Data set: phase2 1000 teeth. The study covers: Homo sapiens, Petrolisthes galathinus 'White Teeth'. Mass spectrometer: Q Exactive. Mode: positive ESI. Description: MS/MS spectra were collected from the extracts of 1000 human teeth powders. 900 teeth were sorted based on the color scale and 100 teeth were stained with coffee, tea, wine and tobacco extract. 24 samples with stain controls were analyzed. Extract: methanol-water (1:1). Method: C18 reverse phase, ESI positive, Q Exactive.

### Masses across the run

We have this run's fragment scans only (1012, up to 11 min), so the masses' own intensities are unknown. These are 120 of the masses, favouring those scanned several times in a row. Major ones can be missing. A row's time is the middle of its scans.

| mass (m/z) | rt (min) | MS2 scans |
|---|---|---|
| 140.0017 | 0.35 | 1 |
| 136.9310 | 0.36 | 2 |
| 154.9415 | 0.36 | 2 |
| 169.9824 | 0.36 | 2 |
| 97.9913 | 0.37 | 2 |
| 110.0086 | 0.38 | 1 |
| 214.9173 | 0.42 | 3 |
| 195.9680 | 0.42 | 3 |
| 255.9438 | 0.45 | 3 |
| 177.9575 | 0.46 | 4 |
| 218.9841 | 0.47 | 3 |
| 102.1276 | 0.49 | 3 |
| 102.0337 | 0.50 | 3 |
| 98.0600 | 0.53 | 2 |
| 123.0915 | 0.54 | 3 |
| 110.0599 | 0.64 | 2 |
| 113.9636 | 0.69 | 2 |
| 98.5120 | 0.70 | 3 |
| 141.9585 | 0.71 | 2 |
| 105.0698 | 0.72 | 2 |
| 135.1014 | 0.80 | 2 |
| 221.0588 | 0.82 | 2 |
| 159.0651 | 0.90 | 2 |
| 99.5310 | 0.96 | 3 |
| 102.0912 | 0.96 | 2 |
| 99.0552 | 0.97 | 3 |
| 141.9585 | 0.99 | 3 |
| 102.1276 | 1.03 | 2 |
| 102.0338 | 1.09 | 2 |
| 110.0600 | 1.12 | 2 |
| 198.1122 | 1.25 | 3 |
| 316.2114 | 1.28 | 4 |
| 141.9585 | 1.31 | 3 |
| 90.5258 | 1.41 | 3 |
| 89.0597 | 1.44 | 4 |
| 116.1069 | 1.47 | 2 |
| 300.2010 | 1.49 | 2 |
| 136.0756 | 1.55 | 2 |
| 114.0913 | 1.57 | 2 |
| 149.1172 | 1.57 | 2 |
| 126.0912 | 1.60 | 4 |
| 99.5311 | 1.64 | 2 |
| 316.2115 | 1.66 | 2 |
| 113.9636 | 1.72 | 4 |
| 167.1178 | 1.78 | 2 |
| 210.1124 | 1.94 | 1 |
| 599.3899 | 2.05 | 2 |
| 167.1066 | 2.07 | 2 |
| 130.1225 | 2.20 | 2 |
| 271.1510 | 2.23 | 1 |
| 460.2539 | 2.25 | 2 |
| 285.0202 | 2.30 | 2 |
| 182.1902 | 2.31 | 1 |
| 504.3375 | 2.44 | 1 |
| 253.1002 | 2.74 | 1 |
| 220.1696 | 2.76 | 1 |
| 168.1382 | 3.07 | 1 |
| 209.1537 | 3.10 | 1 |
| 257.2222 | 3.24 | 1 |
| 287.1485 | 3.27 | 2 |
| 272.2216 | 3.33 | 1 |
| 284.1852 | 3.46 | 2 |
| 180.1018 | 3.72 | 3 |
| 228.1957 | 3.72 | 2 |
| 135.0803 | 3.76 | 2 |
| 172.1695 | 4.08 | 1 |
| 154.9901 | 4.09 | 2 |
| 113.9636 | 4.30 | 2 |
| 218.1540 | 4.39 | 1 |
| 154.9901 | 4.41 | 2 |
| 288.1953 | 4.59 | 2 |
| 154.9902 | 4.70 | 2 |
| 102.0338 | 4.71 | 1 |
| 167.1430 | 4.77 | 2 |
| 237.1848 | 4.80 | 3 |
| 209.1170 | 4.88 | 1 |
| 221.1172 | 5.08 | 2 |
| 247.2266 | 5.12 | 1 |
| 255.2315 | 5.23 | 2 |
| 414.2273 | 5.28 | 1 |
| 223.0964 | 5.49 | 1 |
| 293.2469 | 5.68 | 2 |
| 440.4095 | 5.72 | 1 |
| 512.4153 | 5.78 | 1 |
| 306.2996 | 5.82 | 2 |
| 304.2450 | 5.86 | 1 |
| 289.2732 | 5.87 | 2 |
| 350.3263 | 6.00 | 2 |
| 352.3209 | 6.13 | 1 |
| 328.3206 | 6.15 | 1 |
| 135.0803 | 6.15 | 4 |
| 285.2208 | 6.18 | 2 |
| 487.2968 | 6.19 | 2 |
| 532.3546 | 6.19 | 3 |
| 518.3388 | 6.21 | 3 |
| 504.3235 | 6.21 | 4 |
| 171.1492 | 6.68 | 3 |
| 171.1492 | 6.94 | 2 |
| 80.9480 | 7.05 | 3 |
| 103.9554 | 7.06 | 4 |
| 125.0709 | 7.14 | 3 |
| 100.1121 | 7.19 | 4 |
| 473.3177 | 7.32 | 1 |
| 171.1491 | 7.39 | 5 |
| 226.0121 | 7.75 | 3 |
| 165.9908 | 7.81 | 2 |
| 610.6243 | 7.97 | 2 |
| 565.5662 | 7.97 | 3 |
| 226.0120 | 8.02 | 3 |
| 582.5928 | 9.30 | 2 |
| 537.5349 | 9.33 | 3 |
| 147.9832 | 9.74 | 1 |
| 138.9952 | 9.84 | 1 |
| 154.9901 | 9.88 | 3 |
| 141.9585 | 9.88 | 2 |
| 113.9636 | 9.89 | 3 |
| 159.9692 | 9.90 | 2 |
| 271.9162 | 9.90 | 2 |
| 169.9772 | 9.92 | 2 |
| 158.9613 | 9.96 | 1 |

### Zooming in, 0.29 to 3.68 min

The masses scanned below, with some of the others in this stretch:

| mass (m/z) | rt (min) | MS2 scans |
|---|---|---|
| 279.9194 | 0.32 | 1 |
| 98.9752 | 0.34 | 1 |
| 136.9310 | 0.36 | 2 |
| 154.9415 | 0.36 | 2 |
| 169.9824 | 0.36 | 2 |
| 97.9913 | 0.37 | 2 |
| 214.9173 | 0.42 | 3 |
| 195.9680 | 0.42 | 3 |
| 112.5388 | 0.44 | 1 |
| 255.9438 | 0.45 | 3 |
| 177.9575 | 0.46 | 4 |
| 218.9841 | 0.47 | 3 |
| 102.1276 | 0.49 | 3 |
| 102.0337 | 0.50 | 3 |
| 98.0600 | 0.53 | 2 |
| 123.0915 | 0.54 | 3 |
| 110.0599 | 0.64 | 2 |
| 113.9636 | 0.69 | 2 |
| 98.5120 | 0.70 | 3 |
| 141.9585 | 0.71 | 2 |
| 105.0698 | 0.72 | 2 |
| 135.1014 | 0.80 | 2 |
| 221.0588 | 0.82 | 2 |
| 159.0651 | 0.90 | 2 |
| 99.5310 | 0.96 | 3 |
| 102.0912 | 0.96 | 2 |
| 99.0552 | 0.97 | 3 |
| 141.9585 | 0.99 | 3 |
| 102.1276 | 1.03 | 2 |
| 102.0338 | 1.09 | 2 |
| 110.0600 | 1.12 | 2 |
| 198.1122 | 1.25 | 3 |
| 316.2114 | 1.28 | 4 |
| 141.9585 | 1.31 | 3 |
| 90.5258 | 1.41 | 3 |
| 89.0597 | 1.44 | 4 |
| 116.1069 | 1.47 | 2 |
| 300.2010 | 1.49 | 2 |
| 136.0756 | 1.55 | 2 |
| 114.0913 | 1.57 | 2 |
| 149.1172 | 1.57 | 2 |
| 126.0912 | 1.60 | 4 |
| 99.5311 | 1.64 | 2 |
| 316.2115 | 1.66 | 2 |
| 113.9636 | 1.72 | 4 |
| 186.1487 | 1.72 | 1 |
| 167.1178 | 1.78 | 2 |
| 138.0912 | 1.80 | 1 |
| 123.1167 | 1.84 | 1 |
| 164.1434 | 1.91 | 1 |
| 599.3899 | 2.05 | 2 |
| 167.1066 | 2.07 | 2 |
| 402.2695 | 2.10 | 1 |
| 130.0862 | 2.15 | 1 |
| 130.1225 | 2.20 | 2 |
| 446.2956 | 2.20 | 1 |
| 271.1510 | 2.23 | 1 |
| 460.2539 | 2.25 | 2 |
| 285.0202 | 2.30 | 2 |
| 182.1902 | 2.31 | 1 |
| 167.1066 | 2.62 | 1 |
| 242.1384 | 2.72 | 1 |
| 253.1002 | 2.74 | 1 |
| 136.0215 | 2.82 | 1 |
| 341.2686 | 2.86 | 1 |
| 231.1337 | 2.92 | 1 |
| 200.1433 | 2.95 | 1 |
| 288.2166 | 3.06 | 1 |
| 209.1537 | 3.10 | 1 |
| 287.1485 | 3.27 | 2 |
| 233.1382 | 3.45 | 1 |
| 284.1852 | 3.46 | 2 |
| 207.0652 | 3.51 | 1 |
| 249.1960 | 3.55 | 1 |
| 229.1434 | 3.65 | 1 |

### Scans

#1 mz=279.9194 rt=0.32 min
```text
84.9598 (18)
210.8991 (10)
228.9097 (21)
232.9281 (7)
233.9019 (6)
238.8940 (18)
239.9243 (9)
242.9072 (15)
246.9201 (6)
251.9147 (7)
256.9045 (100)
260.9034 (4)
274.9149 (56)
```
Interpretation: Likely inorganic or metal-containing ion. (p = 0.65)

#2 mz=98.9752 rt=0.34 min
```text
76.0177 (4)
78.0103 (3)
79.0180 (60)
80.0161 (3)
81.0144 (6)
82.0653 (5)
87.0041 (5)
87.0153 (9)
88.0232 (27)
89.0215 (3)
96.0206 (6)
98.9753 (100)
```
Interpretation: No annotation.

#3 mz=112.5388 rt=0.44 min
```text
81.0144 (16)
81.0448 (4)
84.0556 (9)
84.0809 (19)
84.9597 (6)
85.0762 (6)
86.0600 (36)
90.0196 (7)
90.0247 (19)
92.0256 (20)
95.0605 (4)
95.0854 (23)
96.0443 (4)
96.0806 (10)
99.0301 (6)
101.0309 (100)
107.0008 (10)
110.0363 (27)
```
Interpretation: No confident match or formula.

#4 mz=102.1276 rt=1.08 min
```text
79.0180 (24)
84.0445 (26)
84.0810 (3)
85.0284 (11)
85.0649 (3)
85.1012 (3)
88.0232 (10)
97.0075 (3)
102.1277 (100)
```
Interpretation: Ion formula probably C6H16N+.

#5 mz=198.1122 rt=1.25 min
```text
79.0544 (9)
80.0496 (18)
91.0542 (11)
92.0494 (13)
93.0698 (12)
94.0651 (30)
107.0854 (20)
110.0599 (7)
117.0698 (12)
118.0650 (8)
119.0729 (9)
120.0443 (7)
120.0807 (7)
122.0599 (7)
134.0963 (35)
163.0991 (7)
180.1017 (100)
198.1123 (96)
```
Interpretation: C10H16NO3+; most likely C10H15NO3 as [M+H]+. No structure assigned. (p = 1.00).
Assigned peaks: 198.1123 C10H16NO3+ precursor; 180.1017 C10H14NO2+ (loss of H2O); 134.0963 C9H12N+ (loss of CH2O2 + H2O); 122.0599 C7H8NO+ (loss of C3H8O2); 120.0807 C8H10N+ (loss of C2H6O3); 120.0443 C7H6NO+; 118.0650 C8H8N+; 117.0698 C9H9+; 110.0599 C6H8NO+ (loss of C4H8O2); 107.0854 C8H11+ (loss of C2H5NO3); 94.0651 C6H8N+; 93.0698 C7H9+; 92.0494 C6H6N+; 91.0542 C7H7+; 80.0496 C5H6N+; 79.0544 C6H7+

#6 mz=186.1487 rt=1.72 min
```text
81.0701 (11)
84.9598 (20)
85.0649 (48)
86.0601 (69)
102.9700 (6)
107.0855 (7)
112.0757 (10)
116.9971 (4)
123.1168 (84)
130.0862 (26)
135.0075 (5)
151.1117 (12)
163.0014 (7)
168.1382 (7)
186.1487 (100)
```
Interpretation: The ion is C10H20NO2+. (p = 1.00).
Assigned peaks: 186.1487 C10H20NO2+ precursor; 168.1382 C10H18NO+ (loss of H2O); 151.1117 C10H15O+ (loss of H2O + NH3); 130.0862 C6H12NO2+ (loss of C4H8); 123.1168 C9H15+ (loss of CH5NO2); 112.0757 C6H10NO+ (loss of C4H10O); 107.0855 C8H11+; 86.0601 C4H8NO+; 85.0649 C5H9O+; 81.0701 C6H9+

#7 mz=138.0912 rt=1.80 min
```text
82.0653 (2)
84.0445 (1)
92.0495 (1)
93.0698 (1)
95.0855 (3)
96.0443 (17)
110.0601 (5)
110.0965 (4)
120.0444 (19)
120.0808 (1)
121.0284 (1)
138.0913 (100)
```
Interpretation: The ion is C8H12NO+. (p = 0.97).
Assigned peaks: 138.0913 C8H12NO+ precursor; 120.0808 C8H10N+ (loss of H2O); 110.0965 C7H12N+ (loss of CO); 110.0601 C6H8NO+ (loss of C2H4); 96.0443 C5H6NO+ (loss of C3H6); 95.0855 C7H11+ (loss of HNCO); 93.0698 C7H9+ (loss of CH3NO); 92.0495 C6H6N+ (loss of C2H6O); 84.0445 C4H6NO+ (loss of C4H6); 82.0653 C5H8N+ (loss of C3H4O)

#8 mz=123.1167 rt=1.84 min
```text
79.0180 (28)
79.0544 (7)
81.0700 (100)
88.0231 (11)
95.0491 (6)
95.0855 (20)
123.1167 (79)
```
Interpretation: The ion is C9H15+. (p = 1.00).
Assigned peaks: 123.1167 C9H15+ precursor; 95.0855 C7H11+ (loss of C2H4); 81.0700 C6H9+ (loss of C3H6); 79.0544 C6H7+ (loss of C3H8)

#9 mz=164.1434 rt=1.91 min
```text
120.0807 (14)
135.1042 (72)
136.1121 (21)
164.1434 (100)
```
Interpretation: C11H18N+; most likely C11H17N as [M+H]+. No structure assigned. (p = 0.97). Class: Benzene and substituted derivatives.
Assigned peaks: 164.1434 C11H18N+ precursor; 136.1121 C9H14N+ (loss of C2H4); 135.1042 C9H13N+•; 120.0807 C8H10N+ (loss of C3H8)
Structure candidates for C11H17N [M+H]+, most likely first: N,N-diethyl-3-methylaniline, CCN(CC)c1cccc(C)c1, p=48%; N,N-diethyl-4-methylaniline, CCN(CC)c1ccc(C)cc1, p=4%; none of these, p=48%

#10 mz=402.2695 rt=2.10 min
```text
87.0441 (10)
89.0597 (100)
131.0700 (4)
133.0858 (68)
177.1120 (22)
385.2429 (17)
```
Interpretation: C17H40NO9+; most likely C17H36O9 as [M+NH4]+. No structure assigned. (p = 0.98). Class: Organooxygen compounds.
Assigned peaks: 385.2429 C17H37O9+ (loss of NH3); 177.1120 C8H17O4+; 133.0858 C6H13O3+; 131.0700 C6H11O3+; 89.0597 C4H9O2+; 87.0441 C4H7O2+
Structure candidates for C17H36O9 [M+NH4]+, most likely first: COCCOCCOCCOCCOCCOCCOCCOCCO, p=23%; OCCOCCOCCOCCCOCCOCCOCCOCCO (in silico), p=6%; OCCOCCOCCCOCCOCCOCCOCCOCCO (in silico), p=3%; none of these, p=68%

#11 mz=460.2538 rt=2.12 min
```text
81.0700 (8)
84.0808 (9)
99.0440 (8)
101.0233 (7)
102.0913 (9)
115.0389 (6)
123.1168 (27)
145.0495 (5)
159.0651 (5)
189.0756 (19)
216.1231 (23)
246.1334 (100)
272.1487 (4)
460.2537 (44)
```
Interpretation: Ion formula probably C22H38NO9+. (p = 0.87).
Assigned peaks: 460.2537 C22H38NO9+ precursor; 272.1487 C13H22NO5+; 246.1334 C11H20NO5+; 216.1231 C10H18NO4+; 189.0756 C8H13O5+; 159.0651 C7H11O4+; 145.0495 C6H9O4+; 123.1168 C9H15+; 115.0389 C5H7O3+; 102.0913 C5H12NO+; 101.0233 C4H5O3+; 99.0440 C5H7O2+; 84.0808 C5H10N+; 81.0700 C6H9+

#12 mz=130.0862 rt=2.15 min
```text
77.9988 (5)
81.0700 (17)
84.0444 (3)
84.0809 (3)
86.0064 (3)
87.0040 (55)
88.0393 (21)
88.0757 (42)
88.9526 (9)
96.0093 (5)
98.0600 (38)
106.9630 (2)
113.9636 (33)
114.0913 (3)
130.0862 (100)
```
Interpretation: C6H12NO2+; most likely C6H11NO2 as [M+H]+. No structure assigned.

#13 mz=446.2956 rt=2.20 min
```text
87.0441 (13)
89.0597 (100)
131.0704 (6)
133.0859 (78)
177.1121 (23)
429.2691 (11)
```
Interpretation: C19H44NO10+; most likely C19H40O10 as [M+NH4]+. No structure assigned. (p = 0.99). Class: Organooxygen compounds.
Assigned peaks: 429.2691 C19H41O10+ (loss of NH3); 177.1121 C8H17O4+; 133.0859 C6H13O3+; 131.0704 C6H11O3+; 89.0597 C4H9O2+; 87.0441 C4H7O2+
Structure candidates for C19H40O10 [M+NH4]+, most likely first: CC(O)COCCOCCOCCOCCOCCOCCOCCOCCO, p=27%; CC(CO)OCCOCCOCCOCCOCCOCCOCCOCCO (in silico), p=9%; nonaethylene glycol monomethyl ether, COCCOCCOCCOCCOCCOCCOCCOCCOCCO, p=7%; OCCCOCCOCCOCCOCCOCCOCCOCCOCCO (in silico), p=4%; none of these, p=53%

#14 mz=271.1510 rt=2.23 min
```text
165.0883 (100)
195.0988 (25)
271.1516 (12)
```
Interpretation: Ion formula probably C12H24NaO5+. Another ion of the same compound would help confirm this. (p = 0.69).
Assigned peaks: 271.1516 C12H24NaO5+ precursor; 195.0988 C9H16NaO3+ (loss of C3H8O2); 165.0883 C8H14NaO2+

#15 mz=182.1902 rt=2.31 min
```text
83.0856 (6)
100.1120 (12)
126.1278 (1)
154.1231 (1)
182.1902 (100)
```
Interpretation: The ion is C12H24N+. (p = 1.00).
Assigned peaks: 182.1902 C12H24N+ precursor; 126.1278 C8H16N+ (loss of C4H8); 100.1120 C6H14N+ (loss of C6H10); 83.0856 C6H11+ (loss of C6H13N)

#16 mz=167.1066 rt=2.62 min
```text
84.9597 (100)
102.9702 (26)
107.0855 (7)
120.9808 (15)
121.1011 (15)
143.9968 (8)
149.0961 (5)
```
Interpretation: Ion formula probably C10H15O2+. Some main peaks are unassigned, so the spectrum may be mixed.

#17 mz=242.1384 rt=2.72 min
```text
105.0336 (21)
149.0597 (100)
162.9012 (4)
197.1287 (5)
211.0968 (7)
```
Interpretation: [M+NH4]+ of C12H16O4; best candidate, uncertain: 2-(2-methoxyethoxy)ethyl benzoate, COCCOCCOC(=O)c1ccccc1. (p = 0.68). Class: Benzene and substituted derivatives.
Assigned peaks: 211.0968 C11H15O4+ (loss of CH5N); 149.0597 C9H9O2+; 105.0336 C7H5O+
Structure candidates for C12H16O4 [M+NH4]+, most likely first: 2-(2-methoxyethoxy)ethyl benzoate, COCCOCCOC(=O)c1ccccc1, p=68%; none of these, p=32%

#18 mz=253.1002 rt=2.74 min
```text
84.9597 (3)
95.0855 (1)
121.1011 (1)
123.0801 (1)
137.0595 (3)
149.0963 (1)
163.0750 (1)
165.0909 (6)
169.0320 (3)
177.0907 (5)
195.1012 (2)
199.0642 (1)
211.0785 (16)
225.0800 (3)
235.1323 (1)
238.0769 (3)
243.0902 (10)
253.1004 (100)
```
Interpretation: By mass alone: 149.0963 C10H13O+, 123.0801 C8H11O+, 95.0855 C7H11+.

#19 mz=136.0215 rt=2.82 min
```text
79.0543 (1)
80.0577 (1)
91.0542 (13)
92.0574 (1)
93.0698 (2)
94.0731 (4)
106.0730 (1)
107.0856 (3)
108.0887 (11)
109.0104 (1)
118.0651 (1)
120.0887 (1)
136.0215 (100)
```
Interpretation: Ion formula probably C7H6NS+.

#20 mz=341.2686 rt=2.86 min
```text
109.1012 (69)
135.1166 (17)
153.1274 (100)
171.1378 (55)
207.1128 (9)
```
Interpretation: The ion is C20H37O4+. (p = 1.00).
Assigned peaks: 171.1378 C10H19O2+; 153.1274 C10H17O+; 135.1166 C10H15+; 109.1012 C8H13+

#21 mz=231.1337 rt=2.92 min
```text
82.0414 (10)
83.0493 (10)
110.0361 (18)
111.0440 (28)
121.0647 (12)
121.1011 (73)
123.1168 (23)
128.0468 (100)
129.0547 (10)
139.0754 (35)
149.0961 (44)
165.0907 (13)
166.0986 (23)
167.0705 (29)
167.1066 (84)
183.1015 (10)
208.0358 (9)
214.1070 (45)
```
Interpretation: C10H19N2O4+; most likely C10H15NO4 as [M+NH4]+. No structure assigned. (p = 0.94).
Assigned peaks: 214.1070 C10H16NO4+ (loss of NH3); 167.0705 C9H11O3+; 139.0754 C8H11O2+ (loss of C2H8N2O2); 129.0547 C6H9O3+; 123.1168 C9H15+; 121.1011 C9H13+; 121.0647 C8H9O+; 111.0440 C6H7O2+; 110.0361 C6H6O2+•; 83.0493 C5H7O+

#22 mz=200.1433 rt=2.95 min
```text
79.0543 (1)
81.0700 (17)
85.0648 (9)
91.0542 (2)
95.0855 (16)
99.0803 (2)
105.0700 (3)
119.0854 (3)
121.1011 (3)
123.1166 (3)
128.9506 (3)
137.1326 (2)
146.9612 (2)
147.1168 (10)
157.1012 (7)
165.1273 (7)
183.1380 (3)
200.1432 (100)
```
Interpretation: The ion is C14H18N+. (p = 0.97).
Assigned peaks: 200.1432 C14H18N+ precursor; 157.1012 C12H13+ (loss of C2H5N); 147.1168 C11H15+ (loss of C3H3N); 123.1166 C9H15+ (loss of C5H3N); 121.1011 C9H13+ (loss of C5H5N); 119.0854 C9H11+ (loss of C5H7N); 105.0700 C8H9+ (loss of C6H9N); 95.0855 C7H11+; 91.0542 C7H7+; 81.0700 C6H9+; 79.0543 C6H7+

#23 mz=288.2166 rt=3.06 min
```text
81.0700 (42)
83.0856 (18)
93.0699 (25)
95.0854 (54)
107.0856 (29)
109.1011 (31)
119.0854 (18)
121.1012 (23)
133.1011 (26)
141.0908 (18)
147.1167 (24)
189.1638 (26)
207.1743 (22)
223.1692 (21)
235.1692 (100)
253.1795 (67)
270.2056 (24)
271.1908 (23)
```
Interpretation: The ion is C15H30NO4+. (p = 1.00).
Assigned peaks: 271.1908 C15H27O4+ (loss of NH3); 270.2056 C15H28NO3+ (loss of H2O); 253.1795 C15H25O3+ (loss of H2O + NH3); 235.1692 C15H23O2+ (loss of 2 H2O + NH3); 223.1692 C14H23O2+; 207.1743 C14H23O+; 189.1638 C14H21+; 147.1167 C11H15+; 141.0908 C8H13O2+; 133.1011 C10H13+; 121.1012 C9H13+; 119.0854 C9H11+; 109.1011 C8H13+; 107.0856 C8H11+; 95.0854 C7H11+; 93.0699 C7H9+; 83.0856 C6H11+; 81.0700 C6H9+

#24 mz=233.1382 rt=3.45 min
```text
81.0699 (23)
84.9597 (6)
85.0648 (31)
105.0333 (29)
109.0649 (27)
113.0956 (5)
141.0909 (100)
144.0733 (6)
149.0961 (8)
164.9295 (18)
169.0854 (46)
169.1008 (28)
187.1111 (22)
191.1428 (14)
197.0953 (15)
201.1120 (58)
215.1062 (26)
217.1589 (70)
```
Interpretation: C11H21O5+; most likely C11H20O5 as [M+H]+. No structure assigned. (p = 0.95).
Assigned peaks: 201.1120 C10H17O4+ (loss of CH4O); 169.0854 C9H13O3+; 149.0961 C10H13O+; 141.0909 C8H13O2+ (loss of C3H8O3); 113.0956 C7H13O+; 109.0649 C7H9O+; 105.0333 C7H5O+; 85.0648 C5H9O+; 81.0699 C6H9+

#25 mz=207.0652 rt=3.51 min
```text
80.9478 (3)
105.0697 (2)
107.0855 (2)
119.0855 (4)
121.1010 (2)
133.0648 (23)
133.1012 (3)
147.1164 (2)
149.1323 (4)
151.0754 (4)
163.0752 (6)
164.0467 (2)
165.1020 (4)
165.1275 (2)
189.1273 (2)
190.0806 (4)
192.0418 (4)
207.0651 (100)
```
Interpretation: The ion is C11H11O4+. (p = 1.00).
Assigned peaks: 207.0651 C11H11O4+ precursor; 192.0418 C10H8O4+•; 163.0752 C10H11O2+ (loss of CO2); 151.0754 C9H11O2+ (loss of C2O2); 133.0648 C9H9O+ (loss of C2H2O3); 119.0855 C9H11+ (loss of C2O4); 107.0855 C8H11+ (loss of C3O4); 105.0697 C8H9+
Structure candidates for C11H10O4 [M+H]+, most likely first: Citropten, COc1cc(OC)c2ccc(=O)oc2c1, p=10%; 6,7-dihydroxy-3,4-dimethyl-2H-chromen-2-one, Cc1c(C)c2cc(O)c(O)cc2oc1=O, p=6%; none of these, p=84%

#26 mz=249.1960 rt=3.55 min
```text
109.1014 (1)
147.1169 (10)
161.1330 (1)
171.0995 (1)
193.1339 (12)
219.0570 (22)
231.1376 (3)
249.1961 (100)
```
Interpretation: Neutral losses: C4H8 to 193.1339. By mass alone: 161.1330 C12H17+, 147.1169 C11H15+.

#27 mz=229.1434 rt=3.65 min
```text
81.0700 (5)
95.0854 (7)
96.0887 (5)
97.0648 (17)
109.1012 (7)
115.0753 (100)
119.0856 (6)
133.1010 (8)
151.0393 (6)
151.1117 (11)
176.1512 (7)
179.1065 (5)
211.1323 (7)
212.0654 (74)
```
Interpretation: The ion is C12H21O4+. (p = 0.97).
Assigned peaks: 211.1323 C12H19O3+ (loss of H2O); 179.1065 C11H15O2+; 151.1117 C10H15O+ (loss of C2H6O3); 133.1010 C10H13+; 119.0856 C9H11+; 115.0753 C6H11O2+; 109.1012 C8H13+; 97.0648 C6H9O+; 95.0854 C7H11+; 81.0700 C6H9+

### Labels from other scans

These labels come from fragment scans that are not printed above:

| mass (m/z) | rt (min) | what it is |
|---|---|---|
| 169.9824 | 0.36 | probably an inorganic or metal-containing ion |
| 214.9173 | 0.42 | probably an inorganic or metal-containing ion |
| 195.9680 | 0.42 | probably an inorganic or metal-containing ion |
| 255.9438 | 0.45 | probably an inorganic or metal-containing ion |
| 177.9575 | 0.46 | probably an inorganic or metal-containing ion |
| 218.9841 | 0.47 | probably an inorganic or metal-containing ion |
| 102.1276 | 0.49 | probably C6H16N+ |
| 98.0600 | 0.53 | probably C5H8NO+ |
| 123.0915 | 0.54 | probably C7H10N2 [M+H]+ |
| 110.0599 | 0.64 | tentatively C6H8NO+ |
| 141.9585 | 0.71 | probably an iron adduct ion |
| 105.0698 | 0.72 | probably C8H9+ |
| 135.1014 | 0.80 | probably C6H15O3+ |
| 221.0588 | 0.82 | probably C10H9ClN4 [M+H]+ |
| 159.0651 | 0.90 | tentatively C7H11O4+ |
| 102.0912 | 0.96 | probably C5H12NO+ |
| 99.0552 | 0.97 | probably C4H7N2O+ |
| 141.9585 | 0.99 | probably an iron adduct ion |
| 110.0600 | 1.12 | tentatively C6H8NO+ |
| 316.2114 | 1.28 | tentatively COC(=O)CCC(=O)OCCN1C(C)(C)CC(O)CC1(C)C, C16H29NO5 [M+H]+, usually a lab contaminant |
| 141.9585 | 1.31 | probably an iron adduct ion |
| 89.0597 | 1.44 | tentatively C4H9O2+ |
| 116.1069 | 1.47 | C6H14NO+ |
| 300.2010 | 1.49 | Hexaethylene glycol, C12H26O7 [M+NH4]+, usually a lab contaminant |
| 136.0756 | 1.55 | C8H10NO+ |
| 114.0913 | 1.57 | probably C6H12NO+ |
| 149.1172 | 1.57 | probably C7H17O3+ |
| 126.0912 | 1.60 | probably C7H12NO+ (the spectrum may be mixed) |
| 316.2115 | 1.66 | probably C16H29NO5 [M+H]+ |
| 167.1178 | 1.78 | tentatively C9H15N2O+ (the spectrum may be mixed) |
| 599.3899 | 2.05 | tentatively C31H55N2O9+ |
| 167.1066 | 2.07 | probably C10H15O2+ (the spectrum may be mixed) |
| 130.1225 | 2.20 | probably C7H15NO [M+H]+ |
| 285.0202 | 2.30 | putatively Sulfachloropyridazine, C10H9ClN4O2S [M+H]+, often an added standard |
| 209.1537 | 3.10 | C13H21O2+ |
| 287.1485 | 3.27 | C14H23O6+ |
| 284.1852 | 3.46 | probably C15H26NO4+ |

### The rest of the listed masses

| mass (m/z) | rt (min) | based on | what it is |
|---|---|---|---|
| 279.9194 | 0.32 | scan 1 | probably an inorganic or metal-containing ion |
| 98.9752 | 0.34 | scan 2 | unknown |
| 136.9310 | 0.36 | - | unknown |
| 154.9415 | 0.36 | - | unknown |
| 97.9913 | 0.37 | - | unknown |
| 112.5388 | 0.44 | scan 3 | unknown |
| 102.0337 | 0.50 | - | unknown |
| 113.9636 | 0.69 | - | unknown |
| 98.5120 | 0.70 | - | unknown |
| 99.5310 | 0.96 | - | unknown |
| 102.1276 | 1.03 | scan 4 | tentatively C6H16N+ |
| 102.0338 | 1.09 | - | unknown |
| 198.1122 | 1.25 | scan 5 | probably C10H15NO3 [M+H]+ |
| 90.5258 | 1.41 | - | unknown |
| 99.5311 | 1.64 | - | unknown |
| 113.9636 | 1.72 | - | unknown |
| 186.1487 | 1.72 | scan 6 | C10H20NO2+ |
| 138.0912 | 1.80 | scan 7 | C8H12NO+ |
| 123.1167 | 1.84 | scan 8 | C9H15+ |
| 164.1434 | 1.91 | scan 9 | probably C11H17N [M+H]+ |
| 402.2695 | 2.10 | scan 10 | probably C17H36O9 [M+NH4]+ |
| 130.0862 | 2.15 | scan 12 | probably C6H11NO2 [M+H]+ |
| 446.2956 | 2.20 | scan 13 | probably C19H40O10 [M+NH4]+ |
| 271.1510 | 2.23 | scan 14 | tentatively C12H24NaO5+ |
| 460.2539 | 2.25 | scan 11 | tentatively C22H38NO9+ |
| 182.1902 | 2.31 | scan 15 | C12H24N+ |
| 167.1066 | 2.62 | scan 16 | tentatively C10H15O2+ (the spectrum may be mixed) |
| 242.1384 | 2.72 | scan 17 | tentatively 2-(2-methoxyethoxy)ethyl benzoate, C12H16O4 [M+NH4]+, usually a lab contaminant |
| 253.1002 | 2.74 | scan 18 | unknown |
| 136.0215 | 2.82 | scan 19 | tentatively C7H6NS+ |
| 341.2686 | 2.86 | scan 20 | C20H37O4+ |
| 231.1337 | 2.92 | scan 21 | probably C10H15NO4 [M+NH4]+ |
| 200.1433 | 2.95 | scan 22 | C14H18N+ |
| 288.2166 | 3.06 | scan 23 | C15H30NO4+ |
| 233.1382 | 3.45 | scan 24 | probably C11H20O5 [M+H]+ |
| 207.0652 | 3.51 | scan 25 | C11H11O4+ |
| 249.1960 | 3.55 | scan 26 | unknown |
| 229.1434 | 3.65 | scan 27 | C12H21O4+ |